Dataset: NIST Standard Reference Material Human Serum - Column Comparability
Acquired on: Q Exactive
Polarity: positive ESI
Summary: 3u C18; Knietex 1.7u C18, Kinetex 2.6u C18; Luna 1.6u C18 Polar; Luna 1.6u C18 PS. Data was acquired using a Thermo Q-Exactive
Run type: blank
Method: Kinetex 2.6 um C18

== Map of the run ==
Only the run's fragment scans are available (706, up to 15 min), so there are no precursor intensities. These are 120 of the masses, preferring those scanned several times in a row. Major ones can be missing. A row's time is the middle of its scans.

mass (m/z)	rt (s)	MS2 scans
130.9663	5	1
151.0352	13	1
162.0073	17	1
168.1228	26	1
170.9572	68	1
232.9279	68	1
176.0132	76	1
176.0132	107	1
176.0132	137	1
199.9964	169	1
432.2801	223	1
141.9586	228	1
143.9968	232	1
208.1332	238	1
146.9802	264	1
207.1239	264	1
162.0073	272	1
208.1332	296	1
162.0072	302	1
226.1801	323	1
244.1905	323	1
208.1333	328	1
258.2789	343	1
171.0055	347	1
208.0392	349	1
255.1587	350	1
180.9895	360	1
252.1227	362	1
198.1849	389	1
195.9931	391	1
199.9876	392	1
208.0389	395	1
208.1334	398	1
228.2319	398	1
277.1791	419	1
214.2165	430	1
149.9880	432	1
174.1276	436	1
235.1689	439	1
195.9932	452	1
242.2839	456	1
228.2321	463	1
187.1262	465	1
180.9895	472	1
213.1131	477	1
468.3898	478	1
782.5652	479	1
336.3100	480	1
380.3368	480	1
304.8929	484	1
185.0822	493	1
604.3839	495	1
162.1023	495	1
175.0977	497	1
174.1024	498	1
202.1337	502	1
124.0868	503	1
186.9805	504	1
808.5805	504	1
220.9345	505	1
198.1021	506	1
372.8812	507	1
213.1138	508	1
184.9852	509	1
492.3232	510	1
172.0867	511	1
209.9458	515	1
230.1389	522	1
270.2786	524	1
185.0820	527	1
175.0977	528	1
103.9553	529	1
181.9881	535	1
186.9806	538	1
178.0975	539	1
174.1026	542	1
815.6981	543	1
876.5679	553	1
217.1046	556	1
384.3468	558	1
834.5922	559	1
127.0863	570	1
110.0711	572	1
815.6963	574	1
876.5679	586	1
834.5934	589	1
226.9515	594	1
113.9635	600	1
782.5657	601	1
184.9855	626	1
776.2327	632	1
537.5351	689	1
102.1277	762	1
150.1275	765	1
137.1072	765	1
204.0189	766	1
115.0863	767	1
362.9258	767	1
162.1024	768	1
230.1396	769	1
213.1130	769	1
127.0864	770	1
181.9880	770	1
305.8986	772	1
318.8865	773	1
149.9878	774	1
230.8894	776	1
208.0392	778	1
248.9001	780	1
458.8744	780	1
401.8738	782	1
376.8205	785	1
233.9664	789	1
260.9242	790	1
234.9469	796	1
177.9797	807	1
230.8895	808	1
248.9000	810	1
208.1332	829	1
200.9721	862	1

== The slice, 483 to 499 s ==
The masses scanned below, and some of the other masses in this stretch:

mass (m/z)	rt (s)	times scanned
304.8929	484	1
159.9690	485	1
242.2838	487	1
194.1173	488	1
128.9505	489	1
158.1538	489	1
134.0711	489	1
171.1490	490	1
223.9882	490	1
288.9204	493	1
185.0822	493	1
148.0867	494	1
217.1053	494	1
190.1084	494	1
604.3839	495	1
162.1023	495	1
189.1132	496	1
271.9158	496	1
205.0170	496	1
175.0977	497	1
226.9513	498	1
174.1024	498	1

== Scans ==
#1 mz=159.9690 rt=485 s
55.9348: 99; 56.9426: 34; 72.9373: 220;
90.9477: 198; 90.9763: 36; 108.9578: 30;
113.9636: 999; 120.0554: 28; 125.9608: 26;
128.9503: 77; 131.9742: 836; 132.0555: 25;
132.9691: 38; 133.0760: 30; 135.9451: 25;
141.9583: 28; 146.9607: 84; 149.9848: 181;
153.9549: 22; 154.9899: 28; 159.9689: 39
Reads as inorganic or metal-containing ion. Confidence 0.80.

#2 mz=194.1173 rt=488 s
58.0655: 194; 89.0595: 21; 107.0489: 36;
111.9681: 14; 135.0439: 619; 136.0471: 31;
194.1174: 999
C11H16NO2+; most likely C11H16NO2 as [M]+. No structure assigned. Confidence 0.88.
Chance of each structure for C11H16NO2 [M]+:
(4-carboxyphenyl)methyl-trimethylazanium, C[N+](C)(C)Cc1ccc(C(=O)O)cc1 0.56
(3-carboxyphenyl)methyl-trimethylazanium, C[N+](C)(C)Cc1cccc(C(=O)O)c1 0.06
other 0.38
Peak assignments:
58.0655: C3H8N+
107.0489: C7H7O+ (loss of C4H9NO)
135.0439: C8H7O2+ (loss of C3H9N)
194.1174: C11H16NO2+ precursor

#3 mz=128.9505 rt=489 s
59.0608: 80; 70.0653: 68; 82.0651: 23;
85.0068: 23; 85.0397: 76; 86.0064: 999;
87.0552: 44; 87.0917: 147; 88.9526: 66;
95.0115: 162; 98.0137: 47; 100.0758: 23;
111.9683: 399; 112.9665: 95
Unassigned.

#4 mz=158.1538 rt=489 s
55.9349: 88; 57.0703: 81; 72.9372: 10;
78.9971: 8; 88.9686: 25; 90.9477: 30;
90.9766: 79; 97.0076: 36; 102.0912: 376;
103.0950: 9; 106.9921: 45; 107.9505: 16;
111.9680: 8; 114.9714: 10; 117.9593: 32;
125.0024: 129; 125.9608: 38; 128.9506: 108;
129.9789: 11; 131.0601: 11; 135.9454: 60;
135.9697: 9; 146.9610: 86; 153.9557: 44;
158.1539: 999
C9H20NO+; most likely C9H19NO as [M+H]+. No structure assigned.

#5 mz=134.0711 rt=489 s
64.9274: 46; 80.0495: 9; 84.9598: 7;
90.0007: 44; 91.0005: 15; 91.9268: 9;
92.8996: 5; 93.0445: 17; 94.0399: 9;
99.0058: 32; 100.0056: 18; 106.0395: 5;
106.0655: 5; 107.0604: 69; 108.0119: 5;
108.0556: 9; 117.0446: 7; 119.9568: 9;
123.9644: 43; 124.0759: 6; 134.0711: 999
C7H8N3+; most likely C7H7N3 as [M+H]+. No structure assigned.

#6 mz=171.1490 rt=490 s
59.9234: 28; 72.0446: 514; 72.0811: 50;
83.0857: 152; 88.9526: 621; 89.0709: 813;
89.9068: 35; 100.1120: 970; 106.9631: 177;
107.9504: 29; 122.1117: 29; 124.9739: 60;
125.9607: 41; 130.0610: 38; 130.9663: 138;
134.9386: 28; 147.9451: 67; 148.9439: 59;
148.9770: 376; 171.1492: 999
C9H19N2O+; most likely C9H18N2O as [M+H]+. No structure assigned. Confidence 0.89.
Chance of each structure for C9H18N2O [M+H]+:
3-Cyclohexyl-1,1-dimethylurea, CN(C)C(=O)NC1CCCCC1 0.32
1-Cyclohexyl-3-ethylurea, CCNC(=O)NC1CCCCC1 0.04
other 0.64
Peak assignments:
72.0446: C3H6NO+ (loss of C6H13N)
72.0811: C4H10N+ (loss of C5H9NO)
83.0857: C6H11+ (loss of C3H8N2O)
89.0709: C3H9N2O+ (loss of C6H10)
100.1120: C6H14N+ (loss of C3H5NO)
171.1492: C9H19N2O+ precursor

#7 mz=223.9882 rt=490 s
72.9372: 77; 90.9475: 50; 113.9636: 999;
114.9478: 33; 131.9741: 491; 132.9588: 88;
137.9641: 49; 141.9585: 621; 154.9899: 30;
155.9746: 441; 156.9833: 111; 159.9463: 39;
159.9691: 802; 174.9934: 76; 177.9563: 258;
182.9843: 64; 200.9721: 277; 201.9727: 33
Reads as inorganic or metal-containing ion. Confidence 0.80.

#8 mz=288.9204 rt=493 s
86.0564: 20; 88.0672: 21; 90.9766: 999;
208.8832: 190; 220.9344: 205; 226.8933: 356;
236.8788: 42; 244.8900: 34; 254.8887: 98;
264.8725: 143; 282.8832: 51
Reads as inorganic or metal-containing ion. Confidence 0.80.

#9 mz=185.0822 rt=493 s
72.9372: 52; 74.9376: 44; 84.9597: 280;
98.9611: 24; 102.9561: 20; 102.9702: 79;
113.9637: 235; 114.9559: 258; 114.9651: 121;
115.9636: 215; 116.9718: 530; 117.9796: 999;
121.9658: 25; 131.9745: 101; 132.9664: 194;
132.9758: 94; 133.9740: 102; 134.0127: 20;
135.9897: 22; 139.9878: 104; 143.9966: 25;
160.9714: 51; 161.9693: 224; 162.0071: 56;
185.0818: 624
Reads as inorganic or metal-containing ion. Confidence 0.80.

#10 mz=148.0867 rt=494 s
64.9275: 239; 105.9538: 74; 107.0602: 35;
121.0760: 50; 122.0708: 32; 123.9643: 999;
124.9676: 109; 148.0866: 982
Ion formula probably C8H10N3+. A better scan would help confirm this. Some main peaks are unassigned, so the spectrum may be mixed.

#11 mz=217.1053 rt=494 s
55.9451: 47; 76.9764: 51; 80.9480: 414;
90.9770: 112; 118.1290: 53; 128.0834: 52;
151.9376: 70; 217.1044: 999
Reads as inorganic or metal-containing ion. Confidence 0.80.

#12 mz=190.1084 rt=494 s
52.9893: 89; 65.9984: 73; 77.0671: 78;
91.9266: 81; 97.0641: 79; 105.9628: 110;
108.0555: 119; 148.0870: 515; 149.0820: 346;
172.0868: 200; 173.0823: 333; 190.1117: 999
Losses from the precursor: NH3 to 173.0823.

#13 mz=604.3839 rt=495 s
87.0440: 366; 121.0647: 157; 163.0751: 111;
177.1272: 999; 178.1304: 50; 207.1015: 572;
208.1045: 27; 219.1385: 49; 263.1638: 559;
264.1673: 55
[M+NH4]+ of C34H50O8, probably Cc1cc(CCC(=O)OCCOCCOCCOC(=O)CCc2cc(C)c(O)c(C(C)(C)C)c2)cc(C(C)(C)C)c1O. Confidence 0.85. Likely class: Benzene and substituted derivatives.
Chance of each structure for C34H50O8 [M+NH4]+:
Cc1cc(CCC(=O)OCCOCCOCCOC(=O)CCc2cc(C)c(O)c(C(C)(C)C)c2)cc(C(C)(C)C)c1O 0.85
other 0.15
Peak assignments:
87.0440: C4H7O2+
121.0647: C8H9O+
163.0751: C10H11O2+
177.1272: C12H17O+
207.1015: C12H15O3+
219.1385: C14H19O2+
263.1638: C16H23O3+

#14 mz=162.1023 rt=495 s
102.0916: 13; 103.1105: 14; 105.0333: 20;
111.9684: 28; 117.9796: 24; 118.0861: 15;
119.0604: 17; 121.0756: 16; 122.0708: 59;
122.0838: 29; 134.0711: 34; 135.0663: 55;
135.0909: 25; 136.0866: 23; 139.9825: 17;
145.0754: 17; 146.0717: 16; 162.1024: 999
C9H12N3+; most likely C9H11N3 as [M+H]+. No structure assigned. Confidence 0.89.
Chance of each structure for C9H11N3 [M+H]+:
c1cc2c3c(n1)NCC3CCN2 0.14
7-methyl-5,6-dihydro-1,8-naphthyridin-2-amine, CC1=Nc2nc(N)ccc2CC1 0.09
c1cc2c(cn1)NCC1(CC1)N2 0.04
other 0.73
Peak assignments:
119.0604: C7H7N2+ (loss of C2H5N)
121.0756: C7H9N2+ (loss of C2H3N)
122.0708: C6H8N3+ (loss of C3H4)
122.0838: C7H10N2+•
134.0711: C7H8N3+ (loss of C2H4)
135.0909: C8H11N2+ (loss of HCN)
136.0866: C7H10N3+ (loss of C2H2)
145.0754: C9H9N2+ (loss of NH3)
146.0717: C8H8N3+ (loss of CH4)
162.1024: C9H12N3+ precursor

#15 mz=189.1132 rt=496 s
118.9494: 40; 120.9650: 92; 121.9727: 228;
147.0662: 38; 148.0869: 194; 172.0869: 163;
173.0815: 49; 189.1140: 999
Ion formula C10H13N4+; adduct and structure open. Confidence 0.92.
Peak assignments:
147.0662: C7H7N4+ (loss of C3H6)
148.0869: C8H10N3+ (loss of C2H3N)
172.0869: C10H10N3+ (loss of NH3)
173.0815: C9H9N4+ (loss of CH4)
189.1140: C10H13N4+ precursor

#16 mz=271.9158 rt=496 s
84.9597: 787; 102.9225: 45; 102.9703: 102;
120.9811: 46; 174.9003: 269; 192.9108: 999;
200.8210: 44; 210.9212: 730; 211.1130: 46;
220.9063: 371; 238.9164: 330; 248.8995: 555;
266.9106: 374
Reads as inorganic or metal-containing ion. Confidence 0.80.

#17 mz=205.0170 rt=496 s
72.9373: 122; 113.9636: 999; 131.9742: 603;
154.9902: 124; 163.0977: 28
Reads as inorganic or metal-containing ion. Confidence 0.80.

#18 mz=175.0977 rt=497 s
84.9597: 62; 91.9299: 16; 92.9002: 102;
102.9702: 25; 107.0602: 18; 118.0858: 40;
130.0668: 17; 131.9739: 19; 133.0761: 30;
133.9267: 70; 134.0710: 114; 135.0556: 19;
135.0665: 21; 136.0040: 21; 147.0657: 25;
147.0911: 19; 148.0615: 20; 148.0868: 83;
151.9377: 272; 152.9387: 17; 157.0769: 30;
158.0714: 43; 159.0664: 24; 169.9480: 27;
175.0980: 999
Ion formula C9H11N4+; adduct and structure open. A better scan would help confirm this.

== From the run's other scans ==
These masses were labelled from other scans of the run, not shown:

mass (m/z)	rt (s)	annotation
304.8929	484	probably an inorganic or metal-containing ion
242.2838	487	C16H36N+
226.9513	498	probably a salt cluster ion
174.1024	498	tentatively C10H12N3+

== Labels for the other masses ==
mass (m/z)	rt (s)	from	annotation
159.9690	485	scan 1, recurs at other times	probably an inorganic or metal-containing ion (perhaps background, or a peak's tail)
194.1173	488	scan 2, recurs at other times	probably C11H16NO2 [M]+ (perhaps background, or a peak's tail)
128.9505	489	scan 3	unassigned
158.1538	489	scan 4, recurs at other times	probably C9H19NO [M+H]+ (perhaps background, or a peak's tail)
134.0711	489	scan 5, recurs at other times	probably C7H7N3 [M+H]+ (perhaps background, or a peak's tail)
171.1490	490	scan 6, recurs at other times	probably C9H18N2O [M+H]+ (perhaps background, or a peak's tail)
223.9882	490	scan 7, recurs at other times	probably an inorganic or metal-containing ion (perhaps background, or a peak's tail)
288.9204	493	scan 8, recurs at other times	probably an inorganic or metal-containing ion (perhaps background, or a peak's tail)
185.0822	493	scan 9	probably an inorganic or metal-containing ion
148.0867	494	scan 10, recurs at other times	tentatively C8H10N3+ (the spectrum may be mixed) (perhaps background, or a peak's tail)
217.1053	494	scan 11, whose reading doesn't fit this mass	unassigned
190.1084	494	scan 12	unassigned
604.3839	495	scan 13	likely Cc1cc(CCC(=O)OCCOCCOCCOC(=O)CCc2cc(C)c(O)c(C(C)(C)C)c2)cc(C(C)(C)C)c1O, C34H50O8 [M+NH4]+, usually a lab contaminant
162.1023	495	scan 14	probably C9H11N3 [M+H]+
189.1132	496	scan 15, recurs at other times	C10H13N4+ (perhaps background, or a peak's tail)
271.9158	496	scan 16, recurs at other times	probably an inorganic or metal-containing ion (perhaps background, or a peak's tail)
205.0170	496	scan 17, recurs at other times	probably an inorganic or metal-containing ion (perhaps background, or a peak's tail)
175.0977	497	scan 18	probably C9H11N4+